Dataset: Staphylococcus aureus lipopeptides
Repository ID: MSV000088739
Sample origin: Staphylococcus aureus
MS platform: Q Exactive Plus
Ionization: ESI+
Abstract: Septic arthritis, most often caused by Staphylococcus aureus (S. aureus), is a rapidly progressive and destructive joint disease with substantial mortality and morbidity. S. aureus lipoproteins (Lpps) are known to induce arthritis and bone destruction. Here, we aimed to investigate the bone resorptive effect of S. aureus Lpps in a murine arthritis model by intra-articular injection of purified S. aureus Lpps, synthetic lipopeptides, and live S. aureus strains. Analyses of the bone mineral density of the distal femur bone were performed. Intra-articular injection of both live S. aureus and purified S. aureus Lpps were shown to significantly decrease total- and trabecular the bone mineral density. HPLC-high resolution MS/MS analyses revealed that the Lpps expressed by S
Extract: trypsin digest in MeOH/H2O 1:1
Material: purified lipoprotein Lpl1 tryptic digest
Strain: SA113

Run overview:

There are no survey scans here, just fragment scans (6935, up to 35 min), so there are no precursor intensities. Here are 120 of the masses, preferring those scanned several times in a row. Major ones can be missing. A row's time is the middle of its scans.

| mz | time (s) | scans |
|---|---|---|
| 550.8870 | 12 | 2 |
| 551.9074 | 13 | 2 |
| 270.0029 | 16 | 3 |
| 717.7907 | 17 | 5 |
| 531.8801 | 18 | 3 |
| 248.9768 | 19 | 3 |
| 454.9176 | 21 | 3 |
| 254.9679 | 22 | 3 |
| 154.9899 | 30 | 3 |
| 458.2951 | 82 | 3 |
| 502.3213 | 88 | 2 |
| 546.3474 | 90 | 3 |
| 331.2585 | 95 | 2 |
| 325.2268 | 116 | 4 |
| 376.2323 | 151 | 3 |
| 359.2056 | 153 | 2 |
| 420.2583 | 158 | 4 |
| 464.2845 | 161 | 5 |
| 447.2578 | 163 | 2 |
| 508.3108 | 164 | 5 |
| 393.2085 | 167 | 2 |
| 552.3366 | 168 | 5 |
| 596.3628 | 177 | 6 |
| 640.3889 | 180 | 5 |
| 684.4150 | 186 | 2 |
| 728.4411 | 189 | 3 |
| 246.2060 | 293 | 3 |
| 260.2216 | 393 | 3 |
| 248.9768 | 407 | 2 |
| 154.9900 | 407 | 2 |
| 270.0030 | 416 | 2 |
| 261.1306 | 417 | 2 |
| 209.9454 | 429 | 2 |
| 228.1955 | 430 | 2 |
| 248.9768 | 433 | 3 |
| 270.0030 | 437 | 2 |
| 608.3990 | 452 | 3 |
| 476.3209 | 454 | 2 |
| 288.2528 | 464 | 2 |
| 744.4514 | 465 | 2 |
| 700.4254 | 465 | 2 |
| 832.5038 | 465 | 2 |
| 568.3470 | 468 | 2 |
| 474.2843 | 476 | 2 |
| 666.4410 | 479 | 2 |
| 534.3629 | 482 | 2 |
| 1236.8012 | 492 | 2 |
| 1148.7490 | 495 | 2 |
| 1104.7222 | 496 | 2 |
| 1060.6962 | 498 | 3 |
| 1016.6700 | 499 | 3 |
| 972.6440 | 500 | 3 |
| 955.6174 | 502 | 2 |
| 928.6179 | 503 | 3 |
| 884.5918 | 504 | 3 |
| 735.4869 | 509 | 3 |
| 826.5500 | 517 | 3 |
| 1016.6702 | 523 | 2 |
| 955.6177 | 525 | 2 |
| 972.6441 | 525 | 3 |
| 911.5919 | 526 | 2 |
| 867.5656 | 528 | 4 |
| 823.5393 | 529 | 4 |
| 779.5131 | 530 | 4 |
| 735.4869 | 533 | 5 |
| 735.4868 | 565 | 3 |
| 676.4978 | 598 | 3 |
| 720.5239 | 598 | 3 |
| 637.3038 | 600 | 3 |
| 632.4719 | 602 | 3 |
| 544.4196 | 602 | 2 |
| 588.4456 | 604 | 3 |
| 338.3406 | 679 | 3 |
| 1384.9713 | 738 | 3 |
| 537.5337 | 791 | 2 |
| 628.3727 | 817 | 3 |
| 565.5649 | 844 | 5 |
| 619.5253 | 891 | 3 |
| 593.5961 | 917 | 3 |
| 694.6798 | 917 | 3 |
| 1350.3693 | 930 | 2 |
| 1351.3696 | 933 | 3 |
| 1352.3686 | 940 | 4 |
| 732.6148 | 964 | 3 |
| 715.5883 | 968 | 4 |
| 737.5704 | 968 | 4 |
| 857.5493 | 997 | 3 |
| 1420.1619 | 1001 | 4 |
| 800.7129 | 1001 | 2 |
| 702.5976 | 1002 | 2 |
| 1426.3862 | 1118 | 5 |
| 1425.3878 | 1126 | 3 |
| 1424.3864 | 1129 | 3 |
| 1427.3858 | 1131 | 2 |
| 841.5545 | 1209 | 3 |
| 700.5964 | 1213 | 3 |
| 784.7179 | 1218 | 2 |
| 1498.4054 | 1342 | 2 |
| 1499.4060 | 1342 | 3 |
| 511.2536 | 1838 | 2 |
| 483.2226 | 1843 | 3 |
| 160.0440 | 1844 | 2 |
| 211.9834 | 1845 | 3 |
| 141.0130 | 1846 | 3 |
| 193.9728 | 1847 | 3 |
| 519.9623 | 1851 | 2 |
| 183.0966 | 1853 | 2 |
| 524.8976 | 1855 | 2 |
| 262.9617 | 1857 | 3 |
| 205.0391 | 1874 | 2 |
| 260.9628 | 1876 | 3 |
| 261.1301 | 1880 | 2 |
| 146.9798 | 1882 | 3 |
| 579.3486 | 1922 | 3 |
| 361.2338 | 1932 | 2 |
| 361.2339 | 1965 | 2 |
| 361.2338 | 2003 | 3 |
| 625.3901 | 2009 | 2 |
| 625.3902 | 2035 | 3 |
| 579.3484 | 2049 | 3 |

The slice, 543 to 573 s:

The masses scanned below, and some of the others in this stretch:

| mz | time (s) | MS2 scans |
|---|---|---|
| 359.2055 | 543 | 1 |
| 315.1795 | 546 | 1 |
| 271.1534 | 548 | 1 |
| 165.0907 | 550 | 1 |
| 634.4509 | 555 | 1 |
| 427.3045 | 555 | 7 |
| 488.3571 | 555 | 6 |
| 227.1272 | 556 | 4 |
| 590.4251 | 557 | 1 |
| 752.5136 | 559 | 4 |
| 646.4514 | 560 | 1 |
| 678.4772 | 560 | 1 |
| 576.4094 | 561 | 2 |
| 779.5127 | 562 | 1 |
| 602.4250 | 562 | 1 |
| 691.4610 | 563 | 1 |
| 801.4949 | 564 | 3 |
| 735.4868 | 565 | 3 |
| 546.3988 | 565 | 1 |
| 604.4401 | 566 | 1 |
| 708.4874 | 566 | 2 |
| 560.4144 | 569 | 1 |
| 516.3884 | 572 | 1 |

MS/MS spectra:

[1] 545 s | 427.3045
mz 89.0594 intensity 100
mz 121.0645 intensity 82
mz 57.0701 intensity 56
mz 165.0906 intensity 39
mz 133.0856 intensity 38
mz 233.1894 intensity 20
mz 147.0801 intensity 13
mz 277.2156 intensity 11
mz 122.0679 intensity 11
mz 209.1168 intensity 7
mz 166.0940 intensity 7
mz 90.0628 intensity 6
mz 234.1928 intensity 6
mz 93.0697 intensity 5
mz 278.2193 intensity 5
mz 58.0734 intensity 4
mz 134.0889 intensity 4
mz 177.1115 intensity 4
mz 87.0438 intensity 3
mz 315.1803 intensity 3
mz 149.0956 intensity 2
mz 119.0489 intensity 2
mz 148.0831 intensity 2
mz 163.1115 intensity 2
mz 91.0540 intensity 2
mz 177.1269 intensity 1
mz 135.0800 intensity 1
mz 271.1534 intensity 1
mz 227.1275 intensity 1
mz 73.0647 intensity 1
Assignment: Ion C24H43O6+, likely [M+H]+ of C24H42O6; structure open. (p = 0.99). Likely class: Benzene and substituted derivatives.
Peak assignments: 57.0701 C4H9+; 93.0697 C7H9+; 121.0645 C8H9O+; 147.0801 C10H11O+; 165.0906 C10H13O2+; 209.1168 C12H17O3+; 233.1894 C16H25O+ (C8H18O5 lost); 277.2156 C18H29O2+ (C6H14O4 lost)
Candidates for C24H42O6 [M+H]+, with the chance of each: CC(C)(C)CC(C)(C)c1ccc(OCCOCCOCCOCCOCCO)cc1, p=52%; other, p=48%

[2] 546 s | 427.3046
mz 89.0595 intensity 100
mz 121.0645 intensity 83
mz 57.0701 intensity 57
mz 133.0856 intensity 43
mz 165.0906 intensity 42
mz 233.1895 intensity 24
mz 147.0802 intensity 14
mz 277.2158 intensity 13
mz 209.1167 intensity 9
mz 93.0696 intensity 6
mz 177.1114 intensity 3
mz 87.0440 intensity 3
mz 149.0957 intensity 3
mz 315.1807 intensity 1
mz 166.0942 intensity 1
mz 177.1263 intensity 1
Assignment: Ion C24H43O6+, likely [M+H]+ of C24H42O6; structure open. (p = 1.00). Likely class: Benzene and substituted derivatives.
Peak assignments: 57.0701 C4H9+; 93.0696 C7H9+; 121.0645 C8H9O+; 147.0802 C10H11O+; 165.0906 C10H13O2+; 209.1167 C12H17O3+; 233.1895 C16H25O+ (C8H18O5 lost); 277.2158 C18H29O2+ (C6H14O4 lost)
Candidates for C24H42O6 [M+H]+, with the chance of each: CC(C)(C)CC(C)(C)c1ccc(OCCOCCOCCOCCOCCO)cc1, p=53%; other, p=47%

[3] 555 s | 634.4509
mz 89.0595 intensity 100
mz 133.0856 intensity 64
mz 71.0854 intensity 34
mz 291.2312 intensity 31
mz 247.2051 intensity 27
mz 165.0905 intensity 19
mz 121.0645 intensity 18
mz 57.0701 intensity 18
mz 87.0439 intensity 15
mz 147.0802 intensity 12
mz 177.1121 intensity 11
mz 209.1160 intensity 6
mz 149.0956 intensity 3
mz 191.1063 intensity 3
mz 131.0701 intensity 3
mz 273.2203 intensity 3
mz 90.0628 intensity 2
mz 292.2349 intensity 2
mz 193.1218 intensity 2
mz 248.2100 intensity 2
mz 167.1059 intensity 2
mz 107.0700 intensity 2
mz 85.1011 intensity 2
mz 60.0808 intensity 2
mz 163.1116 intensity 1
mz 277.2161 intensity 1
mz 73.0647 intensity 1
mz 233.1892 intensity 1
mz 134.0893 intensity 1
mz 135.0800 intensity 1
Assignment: C33H60O10, seen as [M+NH4]+. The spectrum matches Nonoxynol-9, CCCCCCCCCc1ccc(OCCOCCOCCOCCOCCOCCOCCOCCOCCO)cc1 (MSI level 2). Belongs to Phenol ethers.
Peak assignments: 57.0701 C4H9+ (piece *CCCC); 71.0854 C5H11+ (piece *CCCCC); 85.1011 C6H13+ (piece *CCCCCC); 87.0439 C4H7O2+; 89.0595 C4H9O2+ (piece *CCOCCO); 107.0700 C4H11O3+ (piece *OCCOCCO); 121.0645 C8H9O+; 131.0701 C6H11O3+; 133.0856 C6H13O3+ (piece *CCOCCOCCO); 135.0800 C9H11O+; 147.0802 C10H11O+; 149.0956 C10H13O+; 163.1116 C11H15O+; 165.0905 C10H13O2+; 177.1121 C8H17O4+ (piece *CCOCCOCCOCCO); 191.1063 C12H15O2+; 193.1218 C12H17O2+; 209.1160 C12H17O3+; 247.2051 C17H27O+ (piece *CCOc1ccc(CCCCCCCCC)cc1); 273.2203 C19H29O+; 291.2312 C19H31O2+ (piece *CCOCCOc1ccc(CCCCCCCCC)cc1)

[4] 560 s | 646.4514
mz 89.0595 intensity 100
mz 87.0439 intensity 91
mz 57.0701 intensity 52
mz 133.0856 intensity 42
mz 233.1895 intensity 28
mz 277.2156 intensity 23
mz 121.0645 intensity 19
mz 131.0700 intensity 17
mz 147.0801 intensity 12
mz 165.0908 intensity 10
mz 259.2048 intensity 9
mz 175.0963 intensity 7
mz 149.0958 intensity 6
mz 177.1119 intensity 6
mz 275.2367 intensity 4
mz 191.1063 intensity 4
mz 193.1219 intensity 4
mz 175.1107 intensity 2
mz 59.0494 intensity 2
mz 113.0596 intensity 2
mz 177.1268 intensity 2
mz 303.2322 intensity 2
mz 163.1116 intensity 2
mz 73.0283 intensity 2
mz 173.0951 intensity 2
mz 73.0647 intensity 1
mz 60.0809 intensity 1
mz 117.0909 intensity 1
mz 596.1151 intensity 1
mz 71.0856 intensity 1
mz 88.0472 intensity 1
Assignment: Ion formula probably C34H64NO10+. This ion alone may not settle the call. (p = 0.80).
Peak assignments: 57.0701 C4H9+; 87.0439 C4H7O2+; 121.0645 C8H9O+; 131.0700 C6H11O3+; 147.0801 C10H11O+; 149.0958 C10H13O+; 165.0908 C10H13O2+; 175.0963 C8H15O4+; 233.1895 C16H25O+; 259.2048 C18H27O+; 275.2367 C19H31O+; 277.2156 C18H29O2+

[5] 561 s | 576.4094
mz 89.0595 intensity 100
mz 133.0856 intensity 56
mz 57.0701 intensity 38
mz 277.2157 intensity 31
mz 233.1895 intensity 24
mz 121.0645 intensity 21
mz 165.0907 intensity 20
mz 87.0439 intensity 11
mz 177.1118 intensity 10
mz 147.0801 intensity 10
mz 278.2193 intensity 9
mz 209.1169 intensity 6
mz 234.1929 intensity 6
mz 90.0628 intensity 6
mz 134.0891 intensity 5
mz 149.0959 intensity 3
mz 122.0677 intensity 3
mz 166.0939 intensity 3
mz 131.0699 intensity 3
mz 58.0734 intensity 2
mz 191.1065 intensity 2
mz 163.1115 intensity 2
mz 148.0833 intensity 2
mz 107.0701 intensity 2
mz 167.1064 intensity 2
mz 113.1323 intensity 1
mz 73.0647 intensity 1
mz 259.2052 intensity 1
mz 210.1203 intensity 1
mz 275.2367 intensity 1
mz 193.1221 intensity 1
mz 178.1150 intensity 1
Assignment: Tentatively Anapoe-X-114, CC(C)(C)CC(C)(C)c1ccc(OCCOCCOCCOCCOCCOCCOCCOCCO)cc1 or a related isomer (C30H54O9, [M+NH4]+). (p = 0.52).
Peak assignments: 57.0701 C4H9+; 87.0439 C4H7O2+; 89.0595 C4H9O2+; 121.0645 C8H9O+; 133.0856 C6H13O3+; 147.0801 C10H11O+; 165.0907 C10H13O2+; 177.1118 C8H17O4+; 209.1169 C12H17O3+; 233.1895 C16H25O+; 277.2157 C18H29O2+
Candidates for C30H54O9 [M+NH4]+, with the chance of each: Anapoe-X-114, CC(C)(C)CC(C)(C)c1ccc(OCCOCCOCCOCCOCCOCCOCCOCCO)cc1, p=38%; CCCCCCCCc1ccc(OCCOCCOCCOCCOCCOCCOCCOCCO)cc1, p=11%; other, p=51%

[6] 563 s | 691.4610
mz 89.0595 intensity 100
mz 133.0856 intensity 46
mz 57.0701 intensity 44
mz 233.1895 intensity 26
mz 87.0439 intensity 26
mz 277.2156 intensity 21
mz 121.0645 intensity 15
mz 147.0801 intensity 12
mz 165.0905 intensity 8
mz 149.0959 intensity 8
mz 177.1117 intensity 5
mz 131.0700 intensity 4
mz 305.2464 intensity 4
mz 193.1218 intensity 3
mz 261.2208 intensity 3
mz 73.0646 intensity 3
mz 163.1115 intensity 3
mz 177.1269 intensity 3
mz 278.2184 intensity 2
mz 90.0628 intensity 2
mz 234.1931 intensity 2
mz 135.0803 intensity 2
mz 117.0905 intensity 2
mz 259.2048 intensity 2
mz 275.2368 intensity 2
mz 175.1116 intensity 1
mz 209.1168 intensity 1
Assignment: [M+H]+ of C36H66O12; best candidate, uncertain: Octoxynol-11, CC(C)(C)CC(C)(C)c1ccc(OCCOCCOCCOCCOCCOCCOCCOCCOCCOCCOCCO)cc1. (p = 0.53). Likely class: Benzene and substituted derivatives.
Peak assignments: 57.0701 C4H9+; 87.0439 C4H7O2+; 89.0595 C4H9O2+; 121.0645 C8H9O+; 131.0700 C6H11O3+; 133.0856 C6H13O3+; 147.0801 C10H11O+; 149.0959 C10H13O+; 165.0905 C10H13O2+; 177.1117 C8H17O4+; 233.1895 C16H25O+; 277.2156 C18H29O2+
Candidates for C36H66O12 [M+H]+, with the chance of each: Octoxynol-11, CC(C)(C)CC(C)(C)c1ccc(OCCOCCOCCOCCOCCOCCOCCOCCOCCOCCOCCO)cc1, p=53%; CCCCCCCCc1ccc(OCCOCCOCCOCCOCCOCCOCCOCCOCCOCCOCCO)cc1, p=5%; other, p=42%

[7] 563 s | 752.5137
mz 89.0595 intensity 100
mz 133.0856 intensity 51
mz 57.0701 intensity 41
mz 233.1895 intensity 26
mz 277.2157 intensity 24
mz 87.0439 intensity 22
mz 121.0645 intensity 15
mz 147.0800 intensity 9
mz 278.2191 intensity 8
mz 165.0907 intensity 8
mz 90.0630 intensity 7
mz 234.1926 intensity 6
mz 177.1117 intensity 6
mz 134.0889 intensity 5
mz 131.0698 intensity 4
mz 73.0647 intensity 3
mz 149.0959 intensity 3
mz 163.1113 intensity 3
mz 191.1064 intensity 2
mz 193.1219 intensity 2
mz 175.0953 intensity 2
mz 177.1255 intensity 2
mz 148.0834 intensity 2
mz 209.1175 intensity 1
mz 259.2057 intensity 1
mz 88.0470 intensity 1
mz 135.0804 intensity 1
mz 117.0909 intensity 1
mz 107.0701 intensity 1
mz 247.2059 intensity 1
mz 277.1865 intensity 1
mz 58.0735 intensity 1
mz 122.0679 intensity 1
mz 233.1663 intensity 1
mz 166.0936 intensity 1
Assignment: [M+NH4]+ of C38H70O13, probably CC(C)(C)CC(C)(C)c1ccc(OCCOCCOCCOCCOCCOCCOCCOCCOCCOCCOCCOCCO)cc1. (p = 0.75). Likely class: Benzene and substituted derivatives.
Peak assignments: 57.0701 C4H9+ (piece *C(C)(C)C); 87.0439 C4H7O2+; 89.0595 C4H9O2+ (piece *CCOCCO); 121.0645 C8H9O+; 131.0698 C6H11O3+; 133.0856 C6H13O3+ (piece *CCOCCOCCO); 147.0800 C10H11O+; 165.0907 C10H13O2+; 177.1117 C8H17O4+ (piece *CCOCCOCCOCCO); 233.1895 C16H25O+ (piece *CCOc1ccc(C(C)(C)CC(C)(C)C)cc1); 277.2157 C18H29O2+ (piece *CCOCCOc1ccc(C(C)(C)CC(C)(C)C)cc1)
Candidates for C38H70O13 [M+NH4]+, with the chance of each: CC(C)(C)CC(C)(C)c1ccc(OCCOCCOCCOCCOCCOCCOCCOCCOCCOCCOCCOCCO)cc1, p=75%; CCCCCCCCc1ccc(OCCOCCOCCOCCOCCOCCOCCOCCOCCOCCOCCOCCO)cc1, p=4%; other, p=21%

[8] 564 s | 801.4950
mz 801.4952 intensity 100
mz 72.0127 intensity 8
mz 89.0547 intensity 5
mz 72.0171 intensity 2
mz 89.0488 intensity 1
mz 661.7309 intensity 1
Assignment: Composition C40H74NaO14+; not identified further. This ion alone may not settle the call.

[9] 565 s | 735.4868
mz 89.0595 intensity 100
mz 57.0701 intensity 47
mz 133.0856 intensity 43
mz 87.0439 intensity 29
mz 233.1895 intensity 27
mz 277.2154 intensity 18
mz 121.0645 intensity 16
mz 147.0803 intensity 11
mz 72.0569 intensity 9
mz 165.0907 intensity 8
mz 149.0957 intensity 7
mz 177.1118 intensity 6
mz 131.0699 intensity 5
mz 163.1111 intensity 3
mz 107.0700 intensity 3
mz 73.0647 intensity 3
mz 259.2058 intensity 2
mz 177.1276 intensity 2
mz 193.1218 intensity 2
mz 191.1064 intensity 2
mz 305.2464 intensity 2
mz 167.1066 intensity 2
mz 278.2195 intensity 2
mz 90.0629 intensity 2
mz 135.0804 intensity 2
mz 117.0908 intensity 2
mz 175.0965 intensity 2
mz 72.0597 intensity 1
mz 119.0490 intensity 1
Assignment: [M+H]+ of C38H70O13; best candidate, uncertain: CC(C)(C)CC(C)(C)c1ccc(OCCOCCOCCOCCOCCOCCOCCOCCOCCOCCOCCOCCO)cc1. (p = 0.53). Likely class: Benzene and substituted derivatives.
Peak assignments: 57.0701 C4H9+; 87.0439 C4H7O2+; 89.0595 C4H9O2+; 121.0645 C8H9O+; 131.0699 C6H11O3+; 133.0856 C6H13O3+; 147.0803 C10H11O+; 149.0957 C10H13O+; 165.0907 C10H13O2+; 177.1118 C8H17O4+; 233.1895 C16H25O+; 277.2154 C18H29O2+
Candidates for C38H70O13 [M+H]+, with the chance of each: CC(C)(C)CC(C)(C)c1ccc(OCCOCCOCCOCCOCCOCCOCCOCCOCCOCCOCCOCCO)cc1, p=53%; CCCCCCCCc1ccc(OCCOCCOCCOCCOCCOCCOCCOCCOCCOCCOCCOCCO)cc1, p=6%; other, p=41%

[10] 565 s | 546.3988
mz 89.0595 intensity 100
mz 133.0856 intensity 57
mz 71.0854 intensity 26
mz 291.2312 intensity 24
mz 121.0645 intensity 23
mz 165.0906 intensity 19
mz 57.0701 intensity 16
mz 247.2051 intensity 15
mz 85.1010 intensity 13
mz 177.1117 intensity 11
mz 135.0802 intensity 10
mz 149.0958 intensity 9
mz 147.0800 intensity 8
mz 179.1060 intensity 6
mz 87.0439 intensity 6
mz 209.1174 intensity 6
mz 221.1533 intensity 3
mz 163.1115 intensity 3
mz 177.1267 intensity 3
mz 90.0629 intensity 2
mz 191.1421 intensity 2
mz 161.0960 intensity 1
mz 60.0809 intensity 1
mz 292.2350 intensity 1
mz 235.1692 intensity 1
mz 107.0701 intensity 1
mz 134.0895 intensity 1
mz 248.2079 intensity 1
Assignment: Ion C29H56NO8+, likely [M+NH4]+ of C29H52O8; structure open. (p = 0.98). Likely class: Phenol ethers.
Peak assignments: 57.0701 C4H9+; 71.0854 C5H11+; 85.1010 C6H13+; 87.0439 C4H7O2+; 121.0645 C8H9O+; 135.0802 C9H11O+; 147.0800 C10H11O+; 149.0958 C10H13O+; 165.0906 C10H13O2+; 179.1060 C11H15O2+; 209.1174 C12H17O3+; 247.2051 C17H27O+; 291.2312 C19H31O2+
Candidates for C29H52O8 [M+NH4]+, with the chance of each: CCCCCCCCCc1ccc(OCCOCCOCCOCCOCCOCCOCCO)cc1, p=49%; CCCCCCC(C)(C)c1ccc(OCCOCCOCCOCCOCCOCCOCCO)cc1, p=6%; CCC(C)CCC(CC)c1ccc(OCCOCCOCCOCCOCCOCCOCCO)cc1, p=5%; CC(C)CCCCCCc1ccc(OCCOCCOCCOCCOCCOCCOCCO)cc1, p=3%; other, p=37%

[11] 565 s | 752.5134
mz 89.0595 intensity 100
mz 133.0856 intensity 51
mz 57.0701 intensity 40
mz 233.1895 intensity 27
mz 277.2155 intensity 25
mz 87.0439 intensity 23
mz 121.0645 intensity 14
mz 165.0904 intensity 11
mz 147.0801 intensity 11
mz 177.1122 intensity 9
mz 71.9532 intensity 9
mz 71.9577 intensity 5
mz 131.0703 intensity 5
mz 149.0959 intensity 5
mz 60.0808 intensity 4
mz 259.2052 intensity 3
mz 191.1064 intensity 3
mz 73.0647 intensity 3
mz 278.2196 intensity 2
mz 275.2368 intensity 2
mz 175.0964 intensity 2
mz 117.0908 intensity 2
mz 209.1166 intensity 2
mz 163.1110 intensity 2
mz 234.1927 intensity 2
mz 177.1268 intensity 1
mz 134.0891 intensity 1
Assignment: [M+NH4]+ of C38H70O13, probably CC(C)(C)CC(C)(C)c1ccc(OCCOCCOCCOCCOCCOCCOCCOCCOCCOCCOCCOCCO)cc1. (p = 0.75). Likely class: Benzene and substituted derivatives.
Peak assignments: 57.0701 C4H9+ (piece *C(C)(C)C); 87.0439 C4H7O2+; 89.0595 C4H9O2+ (piece *CCOCCO); 121.0645 C8H9O+; 131.0703 C6H11O3+; 133.0856 C6H13O3+ (piece *CCOCCOCCO); 147.0801 C10H11O+; 149.0959 C10H13O+; 165.0904 C10H13O2+; 177.1122 C8H17O4+ (piece *CCOCCOCCOCCO); 233.1895 C16H25O+ (piece *CCOc1ccc(C(C)(C)CC(C)(C)C)cc1); 277.2155 C18H29O2+ (piece *CCOCCOc1ccc(C(C)(C)CC(C)(C)C)cc1)
Candidates for C38H70O13 [M+NH4]+, with the chance of each: CC(C)(C)CC(C)(C)c1ccc(OCCOCCOCCOCCOCCOCCOCCOCCOCCOCCOCCOCCO)cc1, p=75%; CCCCCCCCc1ccc(OCCOCCOCCOCCOCCOCCOCCOCCOCCOCCOCCOCCO)cc1, p=4%; other, p=21%

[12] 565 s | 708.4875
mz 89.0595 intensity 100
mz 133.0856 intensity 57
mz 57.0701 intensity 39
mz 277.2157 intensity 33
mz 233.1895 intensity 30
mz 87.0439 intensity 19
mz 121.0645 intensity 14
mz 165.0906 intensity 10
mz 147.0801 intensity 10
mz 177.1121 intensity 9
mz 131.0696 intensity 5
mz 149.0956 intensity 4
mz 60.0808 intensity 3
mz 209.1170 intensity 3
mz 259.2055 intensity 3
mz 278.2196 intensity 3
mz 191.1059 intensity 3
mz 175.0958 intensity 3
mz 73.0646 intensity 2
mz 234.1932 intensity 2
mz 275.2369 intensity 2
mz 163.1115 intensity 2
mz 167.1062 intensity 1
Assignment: [M+NH4]+ of C36H66O12, probably Octoxynol-11, CC(C)(C)CC(C)(C)c1ccc(OCCOCCOCCOCCOCCOCCOCCOCCOCCOCCOCCO)cc1. (p = 0.76). Likely class: Benzene and substituted derivatives.
Peak assignments: 57.0701 C4H9+ (piece *C(C)(C)C); 87.0439 C4H7O2+; 89.0595 C4H9O2+ (piece *CCOCCO); 121.0645 C8H9O+; 131.0696 C6H11O3+; 133.0856 C6H13O3+ (piece *CCOCCOCCO); 147.0801 C10H11O+; 165.0906 C10H13O2+; 177.1121 C8H17O4+ (piece *CCOCCOCCOCCO); 233.1895 C16H25O+ (piece *CCOc1ccc(C(C)(C)CC(C)(C)C)cc1); 277.2157 C18H29O2+ (piece *CCOCCOc1ccc(C(C)(C)CC(C)(C)C)cc1)
Candidates for C36H66O12 [M+NH4]+, with the chance of each: Octoxynol-11, CC(C)(C)CC(C)(C)c1ccc(OCCOCCOCCOCCOCCOCCOCCOCCOCCOCCOCCO)cc1, p=76%; CCCCCCCCc1ccc(OCCOCCOCCOCCOCCOCCOCCOCCOCCOCCOCCO)cc1, p=3%; other, p=21%

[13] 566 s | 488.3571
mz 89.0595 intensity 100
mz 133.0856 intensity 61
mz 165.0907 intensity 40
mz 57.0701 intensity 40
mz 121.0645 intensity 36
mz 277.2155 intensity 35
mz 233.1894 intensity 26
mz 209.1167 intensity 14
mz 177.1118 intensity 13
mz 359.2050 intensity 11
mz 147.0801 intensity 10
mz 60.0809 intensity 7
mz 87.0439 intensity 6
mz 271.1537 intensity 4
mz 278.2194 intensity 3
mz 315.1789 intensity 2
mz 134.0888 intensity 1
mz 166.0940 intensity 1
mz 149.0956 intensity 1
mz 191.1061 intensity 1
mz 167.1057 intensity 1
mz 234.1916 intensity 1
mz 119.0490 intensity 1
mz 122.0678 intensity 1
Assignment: Tentatively CC(C)(C)CC(C)(C)c1ccc(OCCOCCOCCOCCOCCOCCO)cc1 or a related isomer (C26H46O7, [M+NH4]+). (p = 0.53). Likely class: Benzene and substituted derivatives.
Peak assignments: 57.0701 C4H9+; 87.0439 C4H7O2+; 121.0645 C8H9O+; 147.0801 C10H11O+; 165.0907 C10H13O2+; 209.1167 C12H17O3+; 233.1894 C16H25O+; 359.2050 C18H31O7+ (C8H19N lost)
Candidates for C26H46O7 [M+NH4]+, with the chance of each: CC(C)(C)CC(C)(C)c1ccc(OCCOCCOCCOCCOCCOCCO)cc1, p=45%; other, p=55%

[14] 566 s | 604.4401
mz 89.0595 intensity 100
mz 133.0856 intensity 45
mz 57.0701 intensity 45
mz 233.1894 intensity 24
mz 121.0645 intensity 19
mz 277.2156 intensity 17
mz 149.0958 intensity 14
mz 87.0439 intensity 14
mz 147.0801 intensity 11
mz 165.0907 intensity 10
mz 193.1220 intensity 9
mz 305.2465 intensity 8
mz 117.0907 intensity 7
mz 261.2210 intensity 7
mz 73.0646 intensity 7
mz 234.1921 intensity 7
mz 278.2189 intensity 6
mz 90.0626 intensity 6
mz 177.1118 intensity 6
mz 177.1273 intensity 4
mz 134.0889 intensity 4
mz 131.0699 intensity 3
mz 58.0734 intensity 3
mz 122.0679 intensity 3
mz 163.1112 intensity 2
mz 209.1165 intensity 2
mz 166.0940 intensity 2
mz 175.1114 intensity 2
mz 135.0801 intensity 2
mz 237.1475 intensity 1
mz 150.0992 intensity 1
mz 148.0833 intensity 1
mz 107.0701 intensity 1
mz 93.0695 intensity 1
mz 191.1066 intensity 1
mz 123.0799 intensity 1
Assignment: Ion C32H62NO9+, likely [M+NH4]+ of C32H58O9; structure open. (p = 0.94). Likely class: Benzene and substituted derivatives.
Peak assignments: 57.0701 C4H9+; 73.0646 C4H9O+; 87.0439 C4H7O2+; 117.0907 C6H13O2+; 121.0645 C8H9O+; 147.0801 C10H11O+; 149.0958 C10H13O+; 165.0907 C10H13O2+; 177.1273 C12H17O+; 193.1220 C12H17O2+; 233.1894 C16H25O+; 261.2210 C18H29O+; 277.2156 C18H29O2+; 305.2465 C20H33O2+
Candidates for C32H58O9 [M+NH4]+, with the chance of each: CCOCCOCCOCCOCCOCCOCCOCCOCCOc1ccc(C(C)(C)CC(C)(C)C)cc1 (in silico), p=18%; other, p=82%

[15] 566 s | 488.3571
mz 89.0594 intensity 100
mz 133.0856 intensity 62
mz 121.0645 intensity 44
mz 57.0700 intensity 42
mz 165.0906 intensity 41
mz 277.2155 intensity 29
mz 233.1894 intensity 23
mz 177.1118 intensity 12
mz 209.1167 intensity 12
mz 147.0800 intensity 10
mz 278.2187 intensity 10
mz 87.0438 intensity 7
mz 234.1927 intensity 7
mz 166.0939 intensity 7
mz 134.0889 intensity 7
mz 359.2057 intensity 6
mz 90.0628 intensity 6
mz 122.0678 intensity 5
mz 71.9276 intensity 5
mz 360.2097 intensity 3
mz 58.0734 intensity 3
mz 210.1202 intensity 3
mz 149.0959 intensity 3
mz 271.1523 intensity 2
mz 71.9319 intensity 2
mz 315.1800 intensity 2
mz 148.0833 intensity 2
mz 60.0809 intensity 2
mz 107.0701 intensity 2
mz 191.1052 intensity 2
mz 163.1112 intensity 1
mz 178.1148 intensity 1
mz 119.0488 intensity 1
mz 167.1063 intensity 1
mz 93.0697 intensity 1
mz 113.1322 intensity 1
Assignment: Tentatively CC(C)(C)CC(C)(C)c1ccc(OCCOCCOCCOCCOCCOCCO)cc1 or a related isomer (C26H46O7, [M+NH4]+). (p = 0.52). Likely class: Benzene and substituted derivatives.
Peak assignments: 57.0700 C4H9+; 87.0438 C4H7O2+; 121.0645 C8H9O+; 147.0800 C10H11O+; 165.0906 C10H13O2+; 209.1167 C12H17O3+; 233.1894 C16H25O+; 359.2057 C18H31O7+ (C8H19N lost)
Candidates for C26H46O7 [M+NH4]+, with the chance of each: CC(C)(C)CC(C)(C)c1ccc(OCCOCCOCCOCCOCCOCCO)cc1, p=46%; other, p=54%

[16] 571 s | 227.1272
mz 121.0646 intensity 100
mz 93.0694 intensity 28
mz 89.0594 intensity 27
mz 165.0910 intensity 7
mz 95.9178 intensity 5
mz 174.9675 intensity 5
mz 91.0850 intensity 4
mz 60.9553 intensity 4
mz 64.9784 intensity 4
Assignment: [M+H]+ of C12H18O4; best candidate, uncertain: 2-[2-(2-phenoxyethoxy)ethoxy]ethanol, OCCOCCOCCOc1ccccc1. (p = 0.52). Likely class: Phenol ethers.
Peak assignments: 89.0594 C4H9O2+ (C8H10O2 lost); 93.0694 C7H9+ (C5H10O4 lost); 121.0646 C8H9O+ (C4H10O3 lost); 165.0910 C10H13O2+ (C2H6O2 lost)
Candidates for C12H18O4 [M+H]+, with the chance of each: 2-[2-(2-phenoxyethoxy)ethoxy]ethanol, OCCOCCOCCOc1ccccc1, p=52%; other, p=48%

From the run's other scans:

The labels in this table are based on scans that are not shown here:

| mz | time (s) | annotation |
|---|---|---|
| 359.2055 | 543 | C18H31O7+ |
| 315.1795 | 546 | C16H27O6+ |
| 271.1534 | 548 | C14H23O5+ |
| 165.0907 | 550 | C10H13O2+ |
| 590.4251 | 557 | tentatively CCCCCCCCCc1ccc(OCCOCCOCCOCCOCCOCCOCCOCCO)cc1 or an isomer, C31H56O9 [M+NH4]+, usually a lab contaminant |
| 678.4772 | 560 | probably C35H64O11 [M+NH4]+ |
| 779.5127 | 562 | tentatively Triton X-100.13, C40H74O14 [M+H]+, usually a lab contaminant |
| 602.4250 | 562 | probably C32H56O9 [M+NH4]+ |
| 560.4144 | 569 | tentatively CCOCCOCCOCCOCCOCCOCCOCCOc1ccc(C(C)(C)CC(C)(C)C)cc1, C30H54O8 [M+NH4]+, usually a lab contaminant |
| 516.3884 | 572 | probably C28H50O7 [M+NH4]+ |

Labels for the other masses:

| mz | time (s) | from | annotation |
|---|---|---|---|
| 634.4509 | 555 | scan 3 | putatively Nonoxynol-9, C33H60O10 [M+NH4]+, usually a lab contaminant |
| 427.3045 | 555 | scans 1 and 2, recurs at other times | probably C24H42O6 [M+H]+ (perhaps background, or a peak's tail) |
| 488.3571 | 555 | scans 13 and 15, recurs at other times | tentatively CC(C)(C)CC(C)(C)c1ccc(OCCOCCOCCOCCOCCOCCO)cc1 or an isomer, C26H46O7 [M+NH4]+, usually a lab contaminant (perhaps background, or a peak's tail) |
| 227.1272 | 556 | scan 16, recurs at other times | tentatively 2-[2-(2-phenoxyethoxy)ethoxy]ethanol, C12H18O4 [M+H]+, usually a lab contaminant (perhaps background, or a peak's tail) |
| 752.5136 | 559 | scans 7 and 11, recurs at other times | likely CC(C)(C)CC(C)(C)c1ccc(OCCOCCOCCOCCOCCOCCOCCOCCOCCOCCOCCOCCO)cc1, C38H70O13 [M+NH4]+, usually a lab contaminant (perhaps background, or a peak's tail) |
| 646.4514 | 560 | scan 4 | tentatively C34H64NO10+ |
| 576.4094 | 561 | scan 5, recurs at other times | tentatively Anapoe-X-114 or an isomer, C30H54O9 [M+NH4]+, usually a lab contaminant (perhaps background, or a peak's tail) |
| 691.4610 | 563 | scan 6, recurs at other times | tentatively Octoxynol-11, C36H66O12 [M+H]+, usually a lab contaminant (perhaps background, or a peak's tail) |
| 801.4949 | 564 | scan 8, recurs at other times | probably C40H74NaO14+ (perhaps background, or a peak's tail) |
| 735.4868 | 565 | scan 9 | tentatively CC(C)(C)CC(C)(C)c1ccc(OCCOCCOCCOCCOCCOCCOCCOCCOCCOCCOCCOCCO)cc1, C38H70O13 [M+H]+, usually a lab contaminant |
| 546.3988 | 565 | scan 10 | probably C29H52O8 [M+NH4]+ |
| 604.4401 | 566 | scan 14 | probably C32H58O9 [M+NH4]+ |
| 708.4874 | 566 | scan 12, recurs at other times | likely Octoxynol-11, C36H66O12 [M+NH4]+, usually a lab contaminant (perhaps background, or a peak's tail) |